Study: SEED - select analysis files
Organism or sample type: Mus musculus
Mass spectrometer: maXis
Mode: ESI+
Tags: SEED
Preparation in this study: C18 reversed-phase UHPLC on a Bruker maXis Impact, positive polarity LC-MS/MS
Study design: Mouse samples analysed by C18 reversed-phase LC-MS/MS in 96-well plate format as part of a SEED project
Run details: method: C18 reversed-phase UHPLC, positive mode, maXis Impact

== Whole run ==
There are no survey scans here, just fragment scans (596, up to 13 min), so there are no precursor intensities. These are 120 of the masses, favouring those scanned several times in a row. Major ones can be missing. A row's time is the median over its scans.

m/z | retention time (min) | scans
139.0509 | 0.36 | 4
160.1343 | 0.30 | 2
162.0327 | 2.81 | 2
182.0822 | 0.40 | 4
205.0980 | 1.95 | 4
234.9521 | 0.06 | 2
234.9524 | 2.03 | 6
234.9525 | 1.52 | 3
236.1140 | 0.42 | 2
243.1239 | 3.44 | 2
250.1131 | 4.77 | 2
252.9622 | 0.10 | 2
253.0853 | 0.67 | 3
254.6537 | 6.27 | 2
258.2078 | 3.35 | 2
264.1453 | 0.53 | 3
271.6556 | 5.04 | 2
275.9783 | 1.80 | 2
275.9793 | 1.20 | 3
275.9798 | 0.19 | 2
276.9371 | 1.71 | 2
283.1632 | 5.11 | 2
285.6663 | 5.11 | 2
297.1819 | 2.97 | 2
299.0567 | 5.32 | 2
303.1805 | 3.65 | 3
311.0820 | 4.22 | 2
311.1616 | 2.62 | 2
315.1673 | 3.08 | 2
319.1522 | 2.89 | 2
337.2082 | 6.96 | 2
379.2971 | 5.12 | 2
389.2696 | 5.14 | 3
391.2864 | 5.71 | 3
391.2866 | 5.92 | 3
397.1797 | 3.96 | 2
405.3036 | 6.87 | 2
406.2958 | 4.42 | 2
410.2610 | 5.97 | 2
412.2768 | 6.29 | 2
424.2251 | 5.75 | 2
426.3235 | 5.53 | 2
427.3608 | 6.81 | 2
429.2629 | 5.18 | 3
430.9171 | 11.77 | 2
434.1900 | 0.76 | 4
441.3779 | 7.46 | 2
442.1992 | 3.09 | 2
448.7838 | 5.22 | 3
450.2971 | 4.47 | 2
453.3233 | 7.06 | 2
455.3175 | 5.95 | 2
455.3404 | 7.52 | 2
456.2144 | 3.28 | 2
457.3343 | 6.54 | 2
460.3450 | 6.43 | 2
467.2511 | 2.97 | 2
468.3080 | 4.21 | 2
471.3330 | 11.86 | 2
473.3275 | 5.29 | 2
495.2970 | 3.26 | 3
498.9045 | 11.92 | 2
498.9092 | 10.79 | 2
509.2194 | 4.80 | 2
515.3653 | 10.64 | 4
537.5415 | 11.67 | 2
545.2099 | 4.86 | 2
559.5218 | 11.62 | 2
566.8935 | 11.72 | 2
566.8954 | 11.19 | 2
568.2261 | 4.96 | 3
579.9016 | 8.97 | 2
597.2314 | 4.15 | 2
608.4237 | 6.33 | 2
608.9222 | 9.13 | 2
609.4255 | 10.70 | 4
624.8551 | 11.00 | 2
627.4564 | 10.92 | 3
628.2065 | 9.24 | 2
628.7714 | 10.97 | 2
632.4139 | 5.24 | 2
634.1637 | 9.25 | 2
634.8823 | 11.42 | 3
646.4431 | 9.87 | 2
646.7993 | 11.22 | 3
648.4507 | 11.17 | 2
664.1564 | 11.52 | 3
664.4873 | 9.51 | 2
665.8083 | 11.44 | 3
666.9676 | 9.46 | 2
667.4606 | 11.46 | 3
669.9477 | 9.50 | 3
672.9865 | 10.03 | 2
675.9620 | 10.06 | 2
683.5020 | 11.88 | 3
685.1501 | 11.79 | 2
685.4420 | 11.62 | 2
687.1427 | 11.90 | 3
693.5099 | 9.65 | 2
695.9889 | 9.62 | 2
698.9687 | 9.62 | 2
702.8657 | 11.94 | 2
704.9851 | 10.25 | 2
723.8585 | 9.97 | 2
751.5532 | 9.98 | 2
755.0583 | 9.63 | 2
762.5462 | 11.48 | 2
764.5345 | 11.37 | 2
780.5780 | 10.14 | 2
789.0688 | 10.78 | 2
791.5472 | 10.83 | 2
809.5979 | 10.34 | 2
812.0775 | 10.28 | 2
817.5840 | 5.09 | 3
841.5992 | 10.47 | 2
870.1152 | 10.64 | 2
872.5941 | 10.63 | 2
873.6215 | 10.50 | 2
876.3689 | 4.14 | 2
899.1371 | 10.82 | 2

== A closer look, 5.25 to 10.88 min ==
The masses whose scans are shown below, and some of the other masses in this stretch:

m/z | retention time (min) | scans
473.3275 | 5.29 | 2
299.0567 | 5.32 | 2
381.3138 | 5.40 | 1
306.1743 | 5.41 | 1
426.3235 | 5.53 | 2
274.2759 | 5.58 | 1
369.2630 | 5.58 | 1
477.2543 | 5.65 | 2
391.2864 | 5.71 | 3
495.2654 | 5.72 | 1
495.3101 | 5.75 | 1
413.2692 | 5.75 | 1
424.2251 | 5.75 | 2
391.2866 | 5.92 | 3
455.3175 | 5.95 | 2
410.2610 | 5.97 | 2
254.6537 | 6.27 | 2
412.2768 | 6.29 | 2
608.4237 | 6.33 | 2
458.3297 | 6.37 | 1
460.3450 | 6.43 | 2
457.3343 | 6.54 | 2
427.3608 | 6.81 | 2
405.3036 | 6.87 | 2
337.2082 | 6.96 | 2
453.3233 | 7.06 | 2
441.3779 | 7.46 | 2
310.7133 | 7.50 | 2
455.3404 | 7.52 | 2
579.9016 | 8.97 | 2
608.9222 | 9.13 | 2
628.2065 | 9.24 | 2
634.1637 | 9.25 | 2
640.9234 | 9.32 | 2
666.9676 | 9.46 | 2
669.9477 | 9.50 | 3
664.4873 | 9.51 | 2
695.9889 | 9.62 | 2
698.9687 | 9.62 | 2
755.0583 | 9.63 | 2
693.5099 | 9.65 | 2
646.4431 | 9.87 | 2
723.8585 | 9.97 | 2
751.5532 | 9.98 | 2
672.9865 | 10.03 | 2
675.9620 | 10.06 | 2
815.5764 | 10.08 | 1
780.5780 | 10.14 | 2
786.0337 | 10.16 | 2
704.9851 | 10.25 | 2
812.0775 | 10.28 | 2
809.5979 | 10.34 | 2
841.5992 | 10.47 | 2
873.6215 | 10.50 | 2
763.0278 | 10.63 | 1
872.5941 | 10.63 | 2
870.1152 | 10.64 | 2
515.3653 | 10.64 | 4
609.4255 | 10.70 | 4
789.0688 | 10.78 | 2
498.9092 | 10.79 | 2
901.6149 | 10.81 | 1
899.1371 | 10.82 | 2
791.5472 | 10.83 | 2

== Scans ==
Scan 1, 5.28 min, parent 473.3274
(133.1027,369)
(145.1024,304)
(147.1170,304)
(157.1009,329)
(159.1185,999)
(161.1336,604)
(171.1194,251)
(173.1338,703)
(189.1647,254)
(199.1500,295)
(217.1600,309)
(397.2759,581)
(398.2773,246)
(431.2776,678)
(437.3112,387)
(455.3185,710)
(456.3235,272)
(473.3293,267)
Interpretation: Ion formula C29H45O5+; adduct and structure open. This scan alone may not settle the call.
Annotated peaks:
- m/z 133.1027 C10H13+
- m/z 145.1024 C11H13+
- m/z 147.1170 C11H15+
- m/z 159.1185 C12H15+
- m/z 161.1336 C12H17+
- m/z 173.1338 C13H17+
- m/z 189.1647 C14H21+
- m/z 199.1500 C15H19+
- m/z 217.1600 C15H21O+
- m/z 397.2759 C26H37O3+ (loss of C3H8O2)
- m/z 455.3185 C29H43O4+ (loss of H2O)
- m/z 473.3293 C29H45O5+ precursor

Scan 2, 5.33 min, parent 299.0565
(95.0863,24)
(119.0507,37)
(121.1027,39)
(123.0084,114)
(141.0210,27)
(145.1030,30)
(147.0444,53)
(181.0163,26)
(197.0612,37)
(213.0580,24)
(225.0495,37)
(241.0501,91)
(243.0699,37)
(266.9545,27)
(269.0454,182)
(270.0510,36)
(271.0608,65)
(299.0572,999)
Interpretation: [M+H]+ of C16H10O6; best candidate, uncertain: Irilone, O=c1c(-c2ccc(O)cc2)coc2cc3c(c(O)c12)OCO3. Likely class: Isoflavonoids.
Annotated peaks:
- m/z 119.0507 C8H7O+
- m/z 147.0444 C9H7O2+
- m/z 197.0612 C13H9O2+
- m/z 241.0501 C14H9O4+ (loss of C2H2O2)
- m/z 269.0454 C15H9O5+ (loss of CH2O)
- m/z 271.0608 C15H11O5+ (loss of CO)
- m/z 299.0572 C16H11O6+ precursor
Possible structures for C16H10O6 [M+H]+ (probability):
- Irilone, O=c1c(-c2ccc(O)cc2)coc2cc3c(c(O)c12)OCO3 63%
- 8,9-dihydroxy-7-phenyl-[1,3]dioxolo[4,5-g]chromen-6-one, O=c1oc2cc3c(c(O)c2c(O)c1-c1ccccc1)OCO3 3%
- none of these 34%

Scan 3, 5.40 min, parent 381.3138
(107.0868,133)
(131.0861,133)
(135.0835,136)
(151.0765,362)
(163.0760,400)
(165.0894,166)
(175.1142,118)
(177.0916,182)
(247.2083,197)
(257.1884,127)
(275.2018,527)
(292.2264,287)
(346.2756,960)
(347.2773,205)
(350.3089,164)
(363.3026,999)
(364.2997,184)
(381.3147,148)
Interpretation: Best ion formula, uncertain: C22H41N2O3+.
Annotated peaks:
- m/z 107.0868 C8H11+
- m/z 131.0861 C10H11+
- m/z 151.0765 C9H11O2+
- m/z 163.0760 C10H11O2+
- m/z 177.0916 C11H13O2+
- m/z 247.2083 C17H27O+
- m/z 257.1884 C13H25N2O3+
- m/z 346.2756 C22H36NO2+ (loss of H2O + NH3)
- m/z 363.3026 C22H39N2O2+ (loss of H2O)
- m/z 381.3147 C22H41N2O3+ precursor

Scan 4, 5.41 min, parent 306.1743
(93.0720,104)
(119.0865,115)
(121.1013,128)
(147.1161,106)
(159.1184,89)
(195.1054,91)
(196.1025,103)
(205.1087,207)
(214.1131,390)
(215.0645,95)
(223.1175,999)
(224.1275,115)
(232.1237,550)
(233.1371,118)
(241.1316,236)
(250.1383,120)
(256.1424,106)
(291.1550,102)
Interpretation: Low-mass fragments fit 159.1184 C12H15+, 121.1013 C9H13+, 119.0865 C9H11+. Formula: undetermined. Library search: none.

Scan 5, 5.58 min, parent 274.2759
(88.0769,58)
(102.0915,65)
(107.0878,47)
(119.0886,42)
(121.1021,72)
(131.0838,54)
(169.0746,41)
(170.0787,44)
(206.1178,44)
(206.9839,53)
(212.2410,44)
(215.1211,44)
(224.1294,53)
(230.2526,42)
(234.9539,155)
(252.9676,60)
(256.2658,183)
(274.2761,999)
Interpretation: Ion formula C16H36NO2+; adduct and structure open.

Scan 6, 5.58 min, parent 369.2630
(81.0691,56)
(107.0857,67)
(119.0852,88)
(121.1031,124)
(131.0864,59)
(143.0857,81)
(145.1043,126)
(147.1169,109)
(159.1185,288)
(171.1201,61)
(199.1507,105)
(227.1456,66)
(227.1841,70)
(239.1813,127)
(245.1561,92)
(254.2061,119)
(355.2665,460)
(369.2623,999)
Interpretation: Low-mass fragments fit 159.1185 C12H15+, 143.0857 C11H11+, 131.0864 C10H11+, 107.0857 C8H11+. Formula: undetermined. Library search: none.

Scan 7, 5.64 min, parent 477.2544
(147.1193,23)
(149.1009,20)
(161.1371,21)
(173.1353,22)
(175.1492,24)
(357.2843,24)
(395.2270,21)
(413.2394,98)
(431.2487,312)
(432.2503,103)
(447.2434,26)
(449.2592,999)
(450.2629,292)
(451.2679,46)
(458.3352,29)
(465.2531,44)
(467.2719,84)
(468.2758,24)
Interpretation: Losses from the precursor: CO to 449.2592, CH2O2 to 431.2487. Formula: undetermined. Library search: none.

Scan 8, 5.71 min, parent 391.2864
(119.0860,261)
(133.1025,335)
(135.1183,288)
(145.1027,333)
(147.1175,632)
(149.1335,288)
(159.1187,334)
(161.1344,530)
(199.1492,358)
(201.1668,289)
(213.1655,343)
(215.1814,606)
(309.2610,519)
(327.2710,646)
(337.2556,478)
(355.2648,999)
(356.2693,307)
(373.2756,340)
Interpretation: [M+H]+ of 12-Ketolithocholic acid (C24H38O4); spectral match. C1(=O)CC2C(CCC3CC(O)CCC32C)C2CCC(C(C)CCC(=O)O)C12C. Class: Lipids and lipid-like molecules / Steroids and steroid derivatives.
Annotated peaks:
- m/z 119.0860 C9H11+
- m/z 133.1025 C10H13+
- m/z 135.1183 C10H15+
- m/z 145.1027 C11H13+
- m/z 147.1175 C11H15+
- m/z 149.1335 C11H17+
- m/z 159.1187 C12H15+
- m/z 161.1344 C12H17+
- m/z 199.1492 C15H19+
- m/z 213.1655 C16H21+
- m/z 215.1814 C16H23+
- m/z 309.2610 C23H33+
- m/z 327.2710 C23H35O+ (loss of CH2O2 + H2O)
- m/z 337.2556 C24H33O+ (loss of 3 H2O)
- m/z 355.2648 C24H35O2+ (loss of 2 H2O)
- m/z 373.2756 C24H37O3+ (loss of H2O)

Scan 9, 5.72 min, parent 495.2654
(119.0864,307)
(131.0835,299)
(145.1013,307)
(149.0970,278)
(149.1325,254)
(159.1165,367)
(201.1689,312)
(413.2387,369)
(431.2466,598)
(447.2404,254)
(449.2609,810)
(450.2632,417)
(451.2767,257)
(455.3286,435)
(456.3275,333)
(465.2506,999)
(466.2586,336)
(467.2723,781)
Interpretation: Losses from the precursor: CO to 467.2723, CO2 to 451.2767, CH2O2 to 449.2609. Low-mass fragments fit 119.0864 C9H11+. Formula: undetermined. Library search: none.

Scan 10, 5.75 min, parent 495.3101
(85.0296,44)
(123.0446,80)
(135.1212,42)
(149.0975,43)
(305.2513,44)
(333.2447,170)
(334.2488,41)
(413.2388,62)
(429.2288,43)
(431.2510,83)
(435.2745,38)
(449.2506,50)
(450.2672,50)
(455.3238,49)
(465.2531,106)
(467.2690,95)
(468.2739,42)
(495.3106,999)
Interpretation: Ion formula C29H44NaO5+; adduct and structure open. This ion alone may not settle the call.

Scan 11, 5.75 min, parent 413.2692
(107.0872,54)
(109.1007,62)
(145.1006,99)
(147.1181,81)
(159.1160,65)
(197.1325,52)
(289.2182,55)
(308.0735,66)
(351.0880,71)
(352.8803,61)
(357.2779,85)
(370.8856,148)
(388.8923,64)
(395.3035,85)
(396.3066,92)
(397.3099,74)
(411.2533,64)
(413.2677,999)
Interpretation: Elutes with scan 8, and together they fit one molecule, C24H38O4, as [M+H]+ there and [M+Na]+ here. The ion is then C24H38NaO4+.

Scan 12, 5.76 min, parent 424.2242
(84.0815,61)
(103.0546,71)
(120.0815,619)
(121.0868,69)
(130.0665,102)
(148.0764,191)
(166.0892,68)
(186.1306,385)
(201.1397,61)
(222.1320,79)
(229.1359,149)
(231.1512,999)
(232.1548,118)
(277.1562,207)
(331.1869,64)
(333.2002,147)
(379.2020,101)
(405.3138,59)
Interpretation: Likely formula C24H29N3O4 ([M+H]+, ion C24H30N3O4+). Likely class: Carboxylic acids and derivatives. This scan alone may not settle the call.
Annotated peaks:
- m/z 84.0815 C5H10N+
- m/z 103.0546 C8H7+
- m/z 120.0815 C8H10N+
- m/z 130.0665 C9H8N+
- m/z 148.0764 C9H10NO+
- m/z 201.1397 C13H17N2+
- m/z 229.1359 C14H17N2O+
- m/z 231.1512 C14H19N2O+
- m/z 277.1562 C15H21N2O3+
- m/z 333.2002 C22H25N2O+ (loss of C2H5NO3)
- m/z 379.2020 C23H27N2O3+ (loss of CH3NO)

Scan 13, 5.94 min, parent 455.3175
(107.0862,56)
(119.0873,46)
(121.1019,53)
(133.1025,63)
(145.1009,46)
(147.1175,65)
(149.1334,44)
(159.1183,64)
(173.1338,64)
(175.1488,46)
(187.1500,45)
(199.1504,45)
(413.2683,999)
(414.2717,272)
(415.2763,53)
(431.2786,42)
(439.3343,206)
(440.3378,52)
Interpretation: Best ion formula, uncertain: C29H43O4+. This scan alone may not settle the call.
Annotated peaks:
- m/z 107.0862 C8H11+
- m/z 119.0873 C9H11+
- m/z 121.1019 C9H13+
- m/z 133.1025 C10H13+
- m/z 147.1175 C11H15+
- m/z 149.1334 C11H17+
- m/z 159.1183 C12H15+
- m/z 173.1338 C13H17+
- m/z 175.1488 C13H19+
- m/z 187.1500 C14H19+
- m/z 199.1504 C15H19+
- m/z 413.2683 C26H37O4+ (loss of C3H6)

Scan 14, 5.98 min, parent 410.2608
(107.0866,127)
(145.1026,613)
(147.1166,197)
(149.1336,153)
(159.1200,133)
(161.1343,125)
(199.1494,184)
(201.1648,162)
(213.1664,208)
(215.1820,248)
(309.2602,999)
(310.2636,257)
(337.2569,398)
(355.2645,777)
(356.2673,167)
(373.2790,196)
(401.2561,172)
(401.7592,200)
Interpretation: Low-mass fragments fit 161.1343 C12H17+, 149.1336 C11H17+, 145.1026 C11H13+, 107.0866 C8H11+. Formula: undetermined. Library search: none.

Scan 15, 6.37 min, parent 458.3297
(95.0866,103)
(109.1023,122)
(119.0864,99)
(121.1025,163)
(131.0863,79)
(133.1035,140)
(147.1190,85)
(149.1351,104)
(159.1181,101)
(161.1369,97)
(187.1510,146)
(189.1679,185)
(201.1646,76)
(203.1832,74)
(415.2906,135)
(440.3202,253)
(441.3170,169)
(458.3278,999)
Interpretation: Best ion formula, uncertain: C28H44NO4+. This scan alone may not settle the call.

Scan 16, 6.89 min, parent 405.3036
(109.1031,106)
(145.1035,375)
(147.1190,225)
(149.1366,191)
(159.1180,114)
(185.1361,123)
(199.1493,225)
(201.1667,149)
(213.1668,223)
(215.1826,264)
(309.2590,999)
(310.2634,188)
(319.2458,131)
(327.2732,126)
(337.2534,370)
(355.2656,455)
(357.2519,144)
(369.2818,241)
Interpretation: [M+H]+ of C25H40O4; best candidate, uncertain: methyl (3alpha)-3-hydroxy-12-oxocholan-24-oate, COC(=O)CCC(C)C1CCC2C3CCC4CC(O)CCC4(C)C3CC(=O)C12C. Likely class: Steroids and steroid derivatives. This scan alone may not settle the call.
Annotated peaks:
- m/z 159.1180 C12H15+
- m/z 199.1493 C15H19+
- m/z 309.2590 C23H33+
- m/z 319.2458 C24H31+
- m/z 337.2534 C24H33O+
- m/z 355.2656 C24H35O2+
- m/z 369.2818 C25H37O2+ (loss of 2 H2O)
Possible structures for C25H40O4 [M+H]+ (probability):
- methyl (3alpha)-3-hydroxy-12-oxocholan-24-oate, COC(=O)CCC(C)C1CCC2C3CCC4CC(O)CCC4(C)C3CC(=O)C12C 54%
- 7b-Hydroxy-3-oxo-5b-cholan-24-oate, COC(=O)CCC(C)C1CCC2C3C(O)CC4CC(=O)CCC4(C)C3CCC12C 6%
- COC(=O)CCC(C)C1CCC2C3CCC4CCCCC4(C)C3C(O)C(=O)C12C 6%
- COC1CCC2(C)C(CCC3C2CC(=O)C2(C)C(C(C)CCC(=O)O)CCC32)C1 3%
- none of these 31%

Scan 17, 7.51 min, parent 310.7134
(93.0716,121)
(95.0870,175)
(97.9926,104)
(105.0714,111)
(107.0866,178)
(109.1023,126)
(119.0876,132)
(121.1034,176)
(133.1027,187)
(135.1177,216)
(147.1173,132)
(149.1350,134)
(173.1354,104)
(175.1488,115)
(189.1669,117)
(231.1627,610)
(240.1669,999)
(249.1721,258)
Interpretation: Low-mass fragments fit 109.1023 C8H13+, 107.0866 C8H11+, 105.0714 C8H9+, 95.0870 C7H11+. Formula: undetermined. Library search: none.

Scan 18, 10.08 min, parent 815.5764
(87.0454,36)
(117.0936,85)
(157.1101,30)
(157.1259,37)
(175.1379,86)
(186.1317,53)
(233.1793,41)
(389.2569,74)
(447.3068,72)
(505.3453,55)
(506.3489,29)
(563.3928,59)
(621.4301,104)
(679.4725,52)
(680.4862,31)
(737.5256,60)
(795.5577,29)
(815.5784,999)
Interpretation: Losses from the precursor: C6H6 to 737.5256. Low-mass fragments fit 87.0454 C4H7O2+. Formula: undetermined. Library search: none.

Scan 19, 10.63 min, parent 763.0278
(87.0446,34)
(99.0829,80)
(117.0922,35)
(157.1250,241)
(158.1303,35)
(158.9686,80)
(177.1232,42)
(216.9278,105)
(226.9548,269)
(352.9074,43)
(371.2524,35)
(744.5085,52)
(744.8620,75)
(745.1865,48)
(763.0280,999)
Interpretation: Low-mass fragments fit 117.0922 C6H13O2+, 87.0446 C4H7O2+. Formula: undetermined. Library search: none.

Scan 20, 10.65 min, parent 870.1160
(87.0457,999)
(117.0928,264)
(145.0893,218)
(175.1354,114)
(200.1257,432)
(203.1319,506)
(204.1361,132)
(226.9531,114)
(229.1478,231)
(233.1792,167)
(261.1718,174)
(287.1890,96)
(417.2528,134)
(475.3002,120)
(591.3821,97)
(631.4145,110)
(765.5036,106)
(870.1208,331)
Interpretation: Low-mass fragments fit 117.0928 C6H13O2+, 87.0457 C4H7O2+. Formula: undetermined. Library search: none.

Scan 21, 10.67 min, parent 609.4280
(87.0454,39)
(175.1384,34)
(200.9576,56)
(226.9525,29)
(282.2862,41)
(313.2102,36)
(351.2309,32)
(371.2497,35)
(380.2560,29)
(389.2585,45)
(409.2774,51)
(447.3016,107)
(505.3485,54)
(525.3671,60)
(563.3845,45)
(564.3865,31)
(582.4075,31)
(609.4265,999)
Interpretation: Losses from the precursor: C2H6O to 563.3845. Low-mass fragments fit 87.0454 C4H7O2+. Formula: undetermined. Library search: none.

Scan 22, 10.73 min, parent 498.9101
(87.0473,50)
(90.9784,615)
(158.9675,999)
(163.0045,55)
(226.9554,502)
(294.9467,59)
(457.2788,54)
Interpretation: Likely inorganic or metal-containing ion.

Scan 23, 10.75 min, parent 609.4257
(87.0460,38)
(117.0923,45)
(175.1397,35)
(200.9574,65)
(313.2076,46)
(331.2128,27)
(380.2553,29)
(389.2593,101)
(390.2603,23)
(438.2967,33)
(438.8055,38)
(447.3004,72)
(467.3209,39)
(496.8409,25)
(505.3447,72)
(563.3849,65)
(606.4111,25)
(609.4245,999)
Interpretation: Losses from the precursor: C2H6O to 563.3849. Low-mass fragments fit 117.0923 C6H13O2+. Formula: undetermined. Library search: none.

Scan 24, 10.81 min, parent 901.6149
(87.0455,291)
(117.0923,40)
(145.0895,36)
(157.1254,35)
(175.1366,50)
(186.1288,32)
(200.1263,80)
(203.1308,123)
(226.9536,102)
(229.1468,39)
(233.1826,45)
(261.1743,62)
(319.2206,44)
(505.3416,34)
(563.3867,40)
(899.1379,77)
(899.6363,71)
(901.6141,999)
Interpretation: Low-mass fragments fit 117.0923 C6H13O2+, 87.0455 C4H7O2+. Formula: undetermined. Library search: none.

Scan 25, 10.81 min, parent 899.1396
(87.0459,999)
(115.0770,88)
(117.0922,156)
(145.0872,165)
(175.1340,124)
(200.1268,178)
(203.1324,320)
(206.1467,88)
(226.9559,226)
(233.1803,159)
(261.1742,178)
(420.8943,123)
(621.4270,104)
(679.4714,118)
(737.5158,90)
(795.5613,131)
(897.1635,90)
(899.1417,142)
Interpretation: Low-mass fragments fit 145.0872 C7H13O3+, 117.0922 C6H13O2+, 115.0770 C6H11O2+. Formula: undetermined. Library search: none.

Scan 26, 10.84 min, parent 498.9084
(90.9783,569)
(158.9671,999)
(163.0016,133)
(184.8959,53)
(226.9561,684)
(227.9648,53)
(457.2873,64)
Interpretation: Probably not a sample metabolite as such: salt cluster ion, C7H3O10F6Na6+.

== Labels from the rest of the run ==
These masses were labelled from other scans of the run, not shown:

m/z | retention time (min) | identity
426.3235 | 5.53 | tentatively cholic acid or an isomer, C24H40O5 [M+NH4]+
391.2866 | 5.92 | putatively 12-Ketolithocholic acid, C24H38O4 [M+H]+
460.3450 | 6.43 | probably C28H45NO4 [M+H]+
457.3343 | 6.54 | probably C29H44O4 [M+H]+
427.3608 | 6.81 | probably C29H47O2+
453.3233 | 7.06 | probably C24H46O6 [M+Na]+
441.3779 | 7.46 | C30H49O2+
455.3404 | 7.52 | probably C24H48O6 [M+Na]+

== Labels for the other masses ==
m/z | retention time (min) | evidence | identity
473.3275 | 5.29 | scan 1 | probably C29H45O5+
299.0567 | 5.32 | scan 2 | tentatively Irilone, C16H10O6 [M+H]+
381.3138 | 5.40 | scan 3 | tentatively C22H41N2O3+
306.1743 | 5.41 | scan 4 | unassigned
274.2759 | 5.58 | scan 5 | probably C16H36NO2+
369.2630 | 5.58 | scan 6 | unassigned
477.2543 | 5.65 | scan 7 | unassigned
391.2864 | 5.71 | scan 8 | putatively 12-Ketolithocholic acid, C24H38O4 [M+H]+
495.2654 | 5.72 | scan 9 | unassigned
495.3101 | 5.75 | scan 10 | probably C29H44NaO5+
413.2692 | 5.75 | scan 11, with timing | probably [M+Na]+ of the molecule that gives 391.2864 (putatively 12-Ketolithocholic acid)
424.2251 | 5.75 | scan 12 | probably C24H29N3O4 [M+H]+
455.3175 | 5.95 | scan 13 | tentatively C29H43O4+
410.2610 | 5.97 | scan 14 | unassigned
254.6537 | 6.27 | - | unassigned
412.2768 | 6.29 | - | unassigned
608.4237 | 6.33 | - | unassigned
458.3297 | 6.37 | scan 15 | tentatively C28H44NO4+
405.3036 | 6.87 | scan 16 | tentatively methyl (3alpha)-3-hydroxy-12-oxocholan-24-oate, C25H40O4 [M+H]+
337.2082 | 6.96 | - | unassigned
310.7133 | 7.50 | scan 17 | unassigned
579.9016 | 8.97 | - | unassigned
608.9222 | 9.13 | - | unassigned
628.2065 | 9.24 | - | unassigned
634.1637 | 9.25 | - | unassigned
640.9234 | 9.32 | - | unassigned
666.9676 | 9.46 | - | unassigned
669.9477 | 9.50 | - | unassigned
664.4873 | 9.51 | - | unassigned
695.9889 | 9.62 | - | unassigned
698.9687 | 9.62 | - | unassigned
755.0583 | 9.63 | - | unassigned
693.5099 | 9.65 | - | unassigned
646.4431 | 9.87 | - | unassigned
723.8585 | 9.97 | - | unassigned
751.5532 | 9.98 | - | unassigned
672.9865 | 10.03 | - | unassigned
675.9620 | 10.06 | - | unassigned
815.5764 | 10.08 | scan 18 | unassigned
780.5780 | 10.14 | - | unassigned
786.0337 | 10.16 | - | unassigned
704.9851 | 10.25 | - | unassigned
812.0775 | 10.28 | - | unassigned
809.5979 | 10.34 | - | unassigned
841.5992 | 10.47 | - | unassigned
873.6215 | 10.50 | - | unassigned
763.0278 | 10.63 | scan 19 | unassigned
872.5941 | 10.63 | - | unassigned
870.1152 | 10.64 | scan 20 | unassigned
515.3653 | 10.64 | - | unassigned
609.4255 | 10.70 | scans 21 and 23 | unassigned
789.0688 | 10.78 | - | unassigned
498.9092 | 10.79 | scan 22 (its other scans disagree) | probably an inorganic or metal-containing ion
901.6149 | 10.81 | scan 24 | unassigned
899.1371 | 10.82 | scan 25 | unassigned
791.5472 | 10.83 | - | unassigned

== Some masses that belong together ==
- At 5.71 min, 2 masses probably come from one molecule, putatively 12-Ketolithocholic acid (C24H38O4): 391.2864 [M+H]+ and 413.2692 [M+Na]+.